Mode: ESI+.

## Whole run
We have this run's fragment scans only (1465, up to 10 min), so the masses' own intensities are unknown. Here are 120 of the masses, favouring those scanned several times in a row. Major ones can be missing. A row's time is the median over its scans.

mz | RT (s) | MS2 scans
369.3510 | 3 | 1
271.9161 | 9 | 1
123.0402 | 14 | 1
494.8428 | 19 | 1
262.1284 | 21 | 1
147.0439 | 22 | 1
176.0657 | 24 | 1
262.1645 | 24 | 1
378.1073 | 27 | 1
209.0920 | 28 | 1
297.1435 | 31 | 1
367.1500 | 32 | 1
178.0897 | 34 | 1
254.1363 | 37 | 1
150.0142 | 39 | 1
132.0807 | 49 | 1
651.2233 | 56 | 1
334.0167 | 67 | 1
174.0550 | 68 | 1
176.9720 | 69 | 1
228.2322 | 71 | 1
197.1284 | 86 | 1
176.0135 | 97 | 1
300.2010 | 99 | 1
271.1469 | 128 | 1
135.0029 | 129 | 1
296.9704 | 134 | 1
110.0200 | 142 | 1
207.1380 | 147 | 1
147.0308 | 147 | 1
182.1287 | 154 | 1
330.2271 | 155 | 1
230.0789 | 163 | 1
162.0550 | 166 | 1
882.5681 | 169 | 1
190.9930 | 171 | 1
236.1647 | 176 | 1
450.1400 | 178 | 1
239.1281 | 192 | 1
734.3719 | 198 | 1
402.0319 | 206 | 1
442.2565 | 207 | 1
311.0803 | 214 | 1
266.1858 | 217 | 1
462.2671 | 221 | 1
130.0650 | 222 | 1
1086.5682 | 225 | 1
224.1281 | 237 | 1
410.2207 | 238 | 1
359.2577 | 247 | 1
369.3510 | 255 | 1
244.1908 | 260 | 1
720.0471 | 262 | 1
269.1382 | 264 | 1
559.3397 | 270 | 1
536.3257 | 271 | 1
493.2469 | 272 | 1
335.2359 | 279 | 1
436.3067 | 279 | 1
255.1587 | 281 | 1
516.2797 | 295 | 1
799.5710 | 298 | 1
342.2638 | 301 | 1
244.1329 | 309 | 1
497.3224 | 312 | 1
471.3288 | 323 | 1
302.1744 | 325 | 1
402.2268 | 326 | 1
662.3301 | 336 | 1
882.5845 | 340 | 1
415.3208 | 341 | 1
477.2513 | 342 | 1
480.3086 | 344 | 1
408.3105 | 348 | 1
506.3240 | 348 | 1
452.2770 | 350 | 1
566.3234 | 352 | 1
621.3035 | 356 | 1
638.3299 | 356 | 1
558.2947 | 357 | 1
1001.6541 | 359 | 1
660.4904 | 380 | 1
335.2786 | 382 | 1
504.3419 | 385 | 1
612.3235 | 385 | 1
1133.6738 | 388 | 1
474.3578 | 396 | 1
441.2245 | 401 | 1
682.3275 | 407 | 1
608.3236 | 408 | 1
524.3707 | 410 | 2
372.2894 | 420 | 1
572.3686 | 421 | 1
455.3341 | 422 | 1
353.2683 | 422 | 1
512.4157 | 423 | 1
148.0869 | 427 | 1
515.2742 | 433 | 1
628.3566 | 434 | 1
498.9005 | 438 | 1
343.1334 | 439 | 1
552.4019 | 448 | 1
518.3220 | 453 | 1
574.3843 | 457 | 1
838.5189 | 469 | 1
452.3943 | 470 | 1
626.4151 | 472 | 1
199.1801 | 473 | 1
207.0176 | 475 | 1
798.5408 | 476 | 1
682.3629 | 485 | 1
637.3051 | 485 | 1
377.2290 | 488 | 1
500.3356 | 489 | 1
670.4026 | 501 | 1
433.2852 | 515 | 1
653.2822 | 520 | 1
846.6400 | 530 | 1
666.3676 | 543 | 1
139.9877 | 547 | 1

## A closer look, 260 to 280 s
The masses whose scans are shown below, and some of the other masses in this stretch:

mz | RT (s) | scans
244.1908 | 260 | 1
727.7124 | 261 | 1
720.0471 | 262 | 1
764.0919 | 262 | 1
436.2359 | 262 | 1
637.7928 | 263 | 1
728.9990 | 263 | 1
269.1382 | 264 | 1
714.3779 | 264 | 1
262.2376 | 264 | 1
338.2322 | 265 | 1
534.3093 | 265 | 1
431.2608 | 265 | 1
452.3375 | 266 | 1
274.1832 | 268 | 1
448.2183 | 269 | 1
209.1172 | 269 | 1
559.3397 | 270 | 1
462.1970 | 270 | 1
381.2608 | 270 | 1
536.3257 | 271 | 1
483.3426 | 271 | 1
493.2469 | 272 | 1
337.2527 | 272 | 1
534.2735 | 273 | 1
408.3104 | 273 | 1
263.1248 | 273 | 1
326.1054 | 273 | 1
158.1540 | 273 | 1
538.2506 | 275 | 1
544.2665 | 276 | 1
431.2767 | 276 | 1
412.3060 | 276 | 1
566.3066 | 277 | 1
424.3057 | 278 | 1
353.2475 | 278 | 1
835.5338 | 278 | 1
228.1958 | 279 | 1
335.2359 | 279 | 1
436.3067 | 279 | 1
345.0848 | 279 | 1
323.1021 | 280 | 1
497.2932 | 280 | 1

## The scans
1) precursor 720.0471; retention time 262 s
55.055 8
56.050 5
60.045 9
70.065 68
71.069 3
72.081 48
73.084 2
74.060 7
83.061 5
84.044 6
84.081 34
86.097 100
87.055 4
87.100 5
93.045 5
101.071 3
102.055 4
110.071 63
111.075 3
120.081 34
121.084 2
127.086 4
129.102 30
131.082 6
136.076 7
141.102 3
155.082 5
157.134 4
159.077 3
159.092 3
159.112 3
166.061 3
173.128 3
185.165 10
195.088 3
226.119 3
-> Small ions: 155.082 C7H11N2O2+, 136.076 C8H10NO+, 131.082 C5H11N2O2+, 129.102 C6H13N2O+, 120.081 C8H10N+, 110.071 C5H8N3+, 86.097 C5H12N+, 84.081 C5H10N+, 84.044 C4H6NO+, 74.060 C3H8NO+, 72.081 C4H10N+, 70.065 C4H8N+, 60.045 C2H6NO+, 55.055 C4H7+.

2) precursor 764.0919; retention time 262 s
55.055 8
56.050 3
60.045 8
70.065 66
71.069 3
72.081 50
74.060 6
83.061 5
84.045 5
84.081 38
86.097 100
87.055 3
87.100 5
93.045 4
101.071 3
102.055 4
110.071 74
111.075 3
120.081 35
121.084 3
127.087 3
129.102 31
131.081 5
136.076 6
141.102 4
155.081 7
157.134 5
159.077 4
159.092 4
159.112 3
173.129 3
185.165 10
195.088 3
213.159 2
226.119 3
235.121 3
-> Small ions: 155.081 C7H11N2O2+, 136.076 C8H10NO+, 129.102 C6H13N2O+, 120.081 C8H10N+, 110.071 C5H8N3+, 86.097 C5H12N+, 84.081 C5H10N+, 84.045 C4H6NO+, 83.061 C4H7N2+, 74.060 C3H8NO+, 72.081 C4H10N+, 70.065 C4H8N+, 60.045 C2H6NO+, 55.055 C4H7+.

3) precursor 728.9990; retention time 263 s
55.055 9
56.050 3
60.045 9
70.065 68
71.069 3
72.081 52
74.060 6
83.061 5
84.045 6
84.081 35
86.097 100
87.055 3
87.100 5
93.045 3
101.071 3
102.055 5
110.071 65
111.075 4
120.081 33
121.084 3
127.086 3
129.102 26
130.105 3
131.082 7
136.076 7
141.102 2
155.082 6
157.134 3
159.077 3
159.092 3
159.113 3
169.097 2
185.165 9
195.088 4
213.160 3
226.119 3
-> Small ions: 155.082 C7H11N2O2+, 136.076 C8H10NO+, 131.082 C5H11N2O2+, 129.102 C6H13N2O+, 120.081 C8H10N+, 110.071 C5H8N3+, 86.097 C5H12N+, 84.081 C5H10N+, 84.045 C4H6NO+, 74.060 C3H8NO+, 72.081 C4H10N+, 70.065 C4H8N+, 60.045 C2H6NO+, 55.055 C4H7+.

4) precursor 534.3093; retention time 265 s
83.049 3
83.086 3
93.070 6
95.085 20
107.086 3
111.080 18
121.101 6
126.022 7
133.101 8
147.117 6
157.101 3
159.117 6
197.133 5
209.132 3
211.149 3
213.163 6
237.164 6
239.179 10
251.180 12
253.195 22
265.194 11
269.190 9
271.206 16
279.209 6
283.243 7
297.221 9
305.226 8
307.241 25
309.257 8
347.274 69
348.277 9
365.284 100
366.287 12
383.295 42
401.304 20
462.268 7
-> Best ion formula, uncertain: C26H48NO8S+. This scan alone may not settle the call.

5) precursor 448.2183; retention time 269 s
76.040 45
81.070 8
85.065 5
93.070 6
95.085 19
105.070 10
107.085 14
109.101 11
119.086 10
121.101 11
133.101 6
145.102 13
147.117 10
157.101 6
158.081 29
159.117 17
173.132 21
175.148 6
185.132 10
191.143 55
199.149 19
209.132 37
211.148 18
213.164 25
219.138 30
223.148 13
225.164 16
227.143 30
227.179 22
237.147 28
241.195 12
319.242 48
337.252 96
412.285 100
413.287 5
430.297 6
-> The ion is C20H34NO10+. This scan alone may not settle the call. (p = 0.92).
Peaks: 81.070 C6H9+ | 85.065 C5H9O+ | 93.070 C7H9+ | 95.085 C7H11+ | 105.070 C8H9+ | 107.085 C8H11+ | 109.101 C8H13+ | 119.086 C9H11+ | 121.101 C9H13+ | 133.101 C10H13+ | 145.102 C11H13+ | 147.117 C11H15+ | 157.101 C12H13+ | 158.081 C7H12NO3+ | 159.117 C12H15+ | 173.132 C13H17+ | 175.148 C13H19+ | 185.132 C14H17+ | 191.143 C13H19O+ | 199.149 C15H19+ | 209.132 C16H17+ | 211.148 C16H19+ | 213.164 C16H21+ | 219.138 C14H19O2+ | 223.148 C17H19+ | 225.164 C17H21+ | 227.143 C16H19O+ | 227.179 C17H23+ | 241.195 C18H25+

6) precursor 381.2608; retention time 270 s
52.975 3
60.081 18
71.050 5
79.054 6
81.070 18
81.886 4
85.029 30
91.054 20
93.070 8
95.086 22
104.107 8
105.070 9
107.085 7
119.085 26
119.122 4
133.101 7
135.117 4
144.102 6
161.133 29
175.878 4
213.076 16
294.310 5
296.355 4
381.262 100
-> Ion C20H38NaO5+, likely [M+Na]+ of C20H38O5; structure open. This ion alone may not settle the call. (p = 0.87).
Peaks: 71.050 C4H7O+ | 79.054 C6H7+ | 81.070 C6H9+ | 85.029 C4H5O2+ | 91.054 C7H7+ | 93.070 C7H9+ | 95.086 C7H11+ | 105.070 C8H9+ | 107.085 C8H11+ | 119.085 C9H11+ | 133.101 C10H13+ | 135.117 C10H15+ | 161.133 C12H17+ | 381.262 C20H38NaO5+ (precursor)

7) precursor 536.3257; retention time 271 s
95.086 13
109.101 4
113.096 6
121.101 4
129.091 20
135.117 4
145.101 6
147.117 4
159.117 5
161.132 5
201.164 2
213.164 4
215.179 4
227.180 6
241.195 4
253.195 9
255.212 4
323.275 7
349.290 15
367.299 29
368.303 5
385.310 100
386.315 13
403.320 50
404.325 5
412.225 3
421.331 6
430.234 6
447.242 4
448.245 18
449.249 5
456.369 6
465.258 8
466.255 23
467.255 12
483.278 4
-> Best ion formula, uncertain: C26H50NO8S+.

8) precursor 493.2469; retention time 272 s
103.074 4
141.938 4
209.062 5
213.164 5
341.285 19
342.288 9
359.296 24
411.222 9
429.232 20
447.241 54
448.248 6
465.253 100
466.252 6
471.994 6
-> Precursor loses CO to 465.253, CH2O2 to 447.241, CH2O2 + H2O to 429.232.

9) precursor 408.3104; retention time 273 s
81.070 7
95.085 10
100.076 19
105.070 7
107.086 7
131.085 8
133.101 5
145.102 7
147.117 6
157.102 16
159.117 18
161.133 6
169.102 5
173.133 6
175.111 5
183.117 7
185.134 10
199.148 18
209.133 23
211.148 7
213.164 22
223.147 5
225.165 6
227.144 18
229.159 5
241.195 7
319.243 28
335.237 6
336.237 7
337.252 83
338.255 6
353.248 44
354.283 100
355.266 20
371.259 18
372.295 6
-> Ion C24H42NO4+, likely [M+H]+ of C24H41NO4; structure open. (p = 0.89).
Structure candidates for C24H41NO4 [M+H]+, most likely first: CC(CCC(N)=O)C1CCC2C3C(O)CC4CC(O)CCC4(C)C3CC(O)C12C: 0.45 | CC(CCC(=O)O)C1CCC2C3C(O)CC4CC(N)CCC4(C)C3CC(O)C12C: 0.05 | not listed: 0.50
Peaks: 81.070 C6H9+ | 95.085 C7H11+ | 100.076 C5H10NO+ | 105.070 C8H9+ | 107.086 C8H11+ | 131.085 C10H11+ | 133.101 C10H13+ | 145.102 C11H13+ | 147.117 C11H15+ | 157.102 C12H13+ | 159.117 C12H15+ | 161.133 C12H17+ | 169.102 C13H13+ | 173.133 C13H17+ | 175.111 C12H15O+ | 183.117 C14H15+ | 199.148 C15H19+ | 209.133 C16H17+ | 211.148 C16H19+ | 213.164 C16H21+ | 319.243 C24H31+ | 337.252 C24H33O+

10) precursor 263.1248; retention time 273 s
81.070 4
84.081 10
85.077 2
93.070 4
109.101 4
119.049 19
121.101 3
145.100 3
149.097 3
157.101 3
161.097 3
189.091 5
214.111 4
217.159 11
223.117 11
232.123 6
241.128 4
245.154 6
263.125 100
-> Small ions: 121.101 C9H13+, 109.101 C8H13+, 93.070 C7H9+, 85.077 C4H9N2+, 84.081 C5H10N+, 81.070 C6H9+.

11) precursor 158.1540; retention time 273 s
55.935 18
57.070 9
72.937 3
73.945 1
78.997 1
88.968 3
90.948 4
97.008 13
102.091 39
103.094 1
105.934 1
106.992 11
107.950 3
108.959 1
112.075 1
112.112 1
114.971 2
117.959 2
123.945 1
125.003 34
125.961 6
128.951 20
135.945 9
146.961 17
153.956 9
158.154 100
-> Ion C9H20NO+, likely [M+H]+ of C9H19NO; structure open.

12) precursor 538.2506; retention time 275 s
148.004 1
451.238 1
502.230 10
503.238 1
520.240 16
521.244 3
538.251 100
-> Best ion formula, uncertain: C30H34F2N3O4+. This scan alone may not settle the call. (p = 0.70).
Structure candidates for C30H33F2N3O4 [M+H]+, most likely first: CC(C)(O)c1ccc(CN2CCC(c3ccc4ncc(C5CCC(=O)NC5=O)cc4c3F)C(C)(O)C2)cc1F: 0.07 | Cc1cccc(C(F)F)c1Oc1ccc(C(C)(C)O)cc1-c1cn(C)c(=O)c2[nH]c(C(=O)NC(C)(C)C)cc12: 0.04 | not listed: 0.89
Peaks: 148.004 C4H3FNO4+ | 502.230 C30H30F2N3O2+ | 520.240 C30H32F2N3O3+ | 538.251 C30H34F2N3O4+ (precursor)

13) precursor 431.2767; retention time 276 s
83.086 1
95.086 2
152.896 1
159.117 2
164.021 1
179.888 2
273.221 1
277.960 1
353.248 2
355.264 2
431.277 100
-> Best ion formula, uncertain: C24H40NaO5+. (p = 0.66).
Peaks: 83.086 C6H11+ | 95.086 C7H11+ | 159.117 C12H15+ | 273.221 C19H29O+ | 353.248 C24H33O2+ | 355.264 C24H35O2+ | 431.277 C24H40NaO5+ (precursor)

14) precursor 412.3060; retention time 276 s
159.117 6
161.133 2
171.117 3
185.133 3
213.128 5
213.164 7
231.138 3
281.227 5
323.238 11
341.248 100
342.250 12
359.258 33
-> [M+NH4]+ of C23H38O5; best candidate, uncertain: Norcholic acid, CC(CC(=O)O)C1CCC2C3C(O)CC4CC(O)CCC4(C)C3CC(O)C12C. (p = 0.63).
Structure candidates for C23H38O5 [M+NH4]+, most likely first: Norcholic acid, CC(CC(=O)O)C1CCC2C3C(O)CC4CC(O)CCC4(C)C3CC(O)C12C: 0.63 | Noravicholic acid, CC(CC(=O)O)C1C(O)CC2C3C(O)CC4CC(O)CCC4(C)C3CCC21C: 0.08 | CC(CCC(=O)O)C1CCC2C1C(O)CC1C2C(O)CC2CC(O)CCC21C: 0.05 | CC12CCC(O)CC1CC(O)C1C2CC(O)C2(C)C(CCCC(=O)O)CCC12: 0.03 | CC(CCC(=O)O)C1CCC2C3C(O)CC4CC(O)CCC4C3CC(O)C12C: 0.03 | not listed: 0.18
Peaks: 159.117 C12H15+ | 213.128 C15H17O+ | 213.164 C16H21+ | 281.227 C21H29+ | 323.238 C23H31O+ | 341.248 C23H33O2+ | 359.258 C23H35O3+

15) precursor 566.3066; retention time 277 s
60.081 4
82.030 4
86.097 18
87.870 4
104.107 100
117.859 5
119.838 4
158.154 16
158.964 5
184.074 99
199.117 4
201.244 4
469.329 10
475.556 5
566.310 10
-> Ion C26H49NO10P+, likely [M+H]+ of C26H48NO10P; structure open. (p = 0.82).
Structure candidates for C26H48NO10P [M+H]+, most likely first: CCCCCC(O)C=CC1C(O)CC(O)C1CC=CCC(=O)OC(CO)COP(=O)([O-])OCC[N+](C)(C)C (in silico): 0.21 | not listed: 0.79
Peaks: 60.081 C3H10N+ | 86.097 C5H12N+ | 104.107 C5H14NO+ | 158.154 C9H20NO+ | 184.074 C5H15NO4P+ | 566.310 C26H49NO10P+ (precursor)

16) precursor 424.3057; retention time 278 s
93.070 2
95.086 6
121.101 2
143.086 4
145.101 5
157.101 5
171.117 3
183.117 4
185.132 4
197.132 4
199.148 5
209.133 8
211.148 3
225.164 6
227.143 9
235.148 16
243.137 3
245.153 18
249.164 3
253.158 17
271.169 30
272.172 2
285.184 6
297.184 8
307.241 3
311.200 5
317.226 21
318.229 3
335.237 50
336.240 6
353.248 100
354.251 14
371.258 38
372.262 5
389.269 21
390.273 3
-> [M+NH4]+ of C24H38O5; best candidate, uncertain: 7-Ketodeoxycholic acid, CC(CCC(=O)O)C1CCC2C3C(=O)CC4CC(O)CCC4(C)C3CC(O)C12C. (p = 0.67).
Structure candidates for C24H38O5 [M+NH4]+, most likely first: 7-Ketodeoxycholic acid, CC(CCC(=O)O)C1CCC2C3C(=O)CC4CC(O)CCC4(C)C3CC(O)C12C: 0.67 | not listed: 0.33
Peaks: 95.086 C7H11+ | 143.086 C11H11+ | 145.101 C11H13+ | 157.101 C12H13+ | 199.148 C15H19+ | 209.133 C16H17+ | 225.164 C17H21+ | 227.143 C16H19O+ | 311.200 C21H27O2+ | 335.237 C24H31O+ | 353.248 C24H33O2+ | 371.258 C24H35O3+ | 389.269 C24H37O4+

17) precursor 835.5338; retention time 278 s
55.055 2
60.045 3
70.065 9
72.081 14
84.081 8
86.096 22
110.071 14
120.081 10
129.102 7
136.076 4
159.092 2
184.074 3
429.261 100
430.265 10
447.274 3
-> Elutes with scan 16, and the two masses fit one molecule, C24H38O5, as [M+NH4]+ there and [2M+Na]+ here. Going by this scan only: Small ions: 129.102 C6H13N2O+, 120.081 C8H10N+, 110.071 C5H8N3+, 86.096 C5H12N+, 84.081 C5H10N+, 72.081 C4H10N+, 70.065 C4H8N+.

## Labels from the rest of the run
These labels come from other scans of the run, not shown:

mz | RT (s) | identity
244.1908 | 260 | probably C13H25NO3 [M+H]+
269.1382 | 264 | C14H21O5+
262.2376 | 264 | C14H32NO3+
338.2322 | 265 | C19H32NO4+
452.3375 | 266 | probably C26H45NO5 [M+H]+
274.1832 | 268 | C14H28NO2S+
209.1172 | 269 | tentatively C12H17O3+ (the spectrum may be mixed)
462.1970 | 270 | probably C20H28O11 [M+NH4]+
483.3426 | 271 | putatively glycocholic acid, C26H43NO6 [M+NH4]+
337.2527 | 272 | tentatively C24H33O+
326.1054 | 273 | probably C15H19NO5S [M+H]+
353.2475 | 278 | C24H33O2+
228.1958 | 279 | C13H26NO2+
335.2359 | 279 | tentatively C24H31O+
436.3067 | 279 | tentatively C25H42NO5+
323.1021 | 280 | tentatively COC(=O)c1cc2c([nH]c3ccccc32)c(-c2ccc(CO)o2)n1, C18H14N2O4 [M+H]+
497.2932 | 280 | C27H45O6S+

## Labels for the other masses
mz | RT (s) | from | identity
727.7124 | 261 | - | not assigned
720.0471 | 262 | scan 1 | not assigned
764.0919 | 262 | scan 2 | not assigned
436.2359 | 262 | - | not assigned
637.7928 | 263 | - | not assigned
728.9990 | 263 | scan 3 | not assigned
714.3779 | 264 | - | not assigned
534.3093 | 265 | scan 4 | tentatively C26H48NO8S+
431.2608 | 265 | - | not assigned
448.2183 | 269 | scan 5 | probably C20H34NO10+
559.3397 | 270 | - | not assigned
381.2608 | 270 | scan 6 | probably C20H38O5 [M+Na]+
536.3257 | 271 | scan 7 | tentatively C26H50NO8S+
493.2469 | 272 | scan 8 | not assigned
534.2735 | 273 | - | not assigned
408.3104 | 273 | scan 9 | probably C24H41NO4 [M+H]+
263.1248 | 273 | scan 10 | not assigned
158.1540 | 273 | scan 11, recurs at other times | probably C9H19NO [M+H]+ (perhaps background, or a peak's tail)
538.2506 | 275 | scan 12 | tentatively C30H34F2N3O4+
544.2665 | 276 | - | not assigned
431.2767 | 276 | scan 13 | tentatively C24H40NaO5+
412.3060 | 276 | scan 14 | tentatively Norcholic acid, C23H38O5 [M+NH4]+
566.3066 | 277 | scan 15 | probably C26H48NO10P [M+H]+
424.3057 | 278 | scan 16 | tentatively 7-Ketodeoxycholic acid, C24H38O5 [M+NH4]+
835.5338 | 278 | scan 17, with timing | probably [2M+Na]+ of the molecule that gives 424.3057 (tentatively 7-Ketodeoxycholic acid)
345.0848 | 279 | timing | probably [M+Na]+ of the molecule that gives 323.1021 (C18H14N2O4)

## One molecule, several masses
- At 278 s, 2 masses probably come from one molecule, tentatively 7-Ketodeoxycholic acid (C24H38O5): 424.3057 [M+NH4]+ and 835.5338 [2M+Na]+.
- At 280 s, 2 masses probably come from one molecule, tentatively COC(=O)c1cc2c([nH]c3ccccc32)c(-c2ccc(CO)o2)n1 (C18H14N2O4): 323.1021 [M+H]+ and 345.0848 [M+Na]+.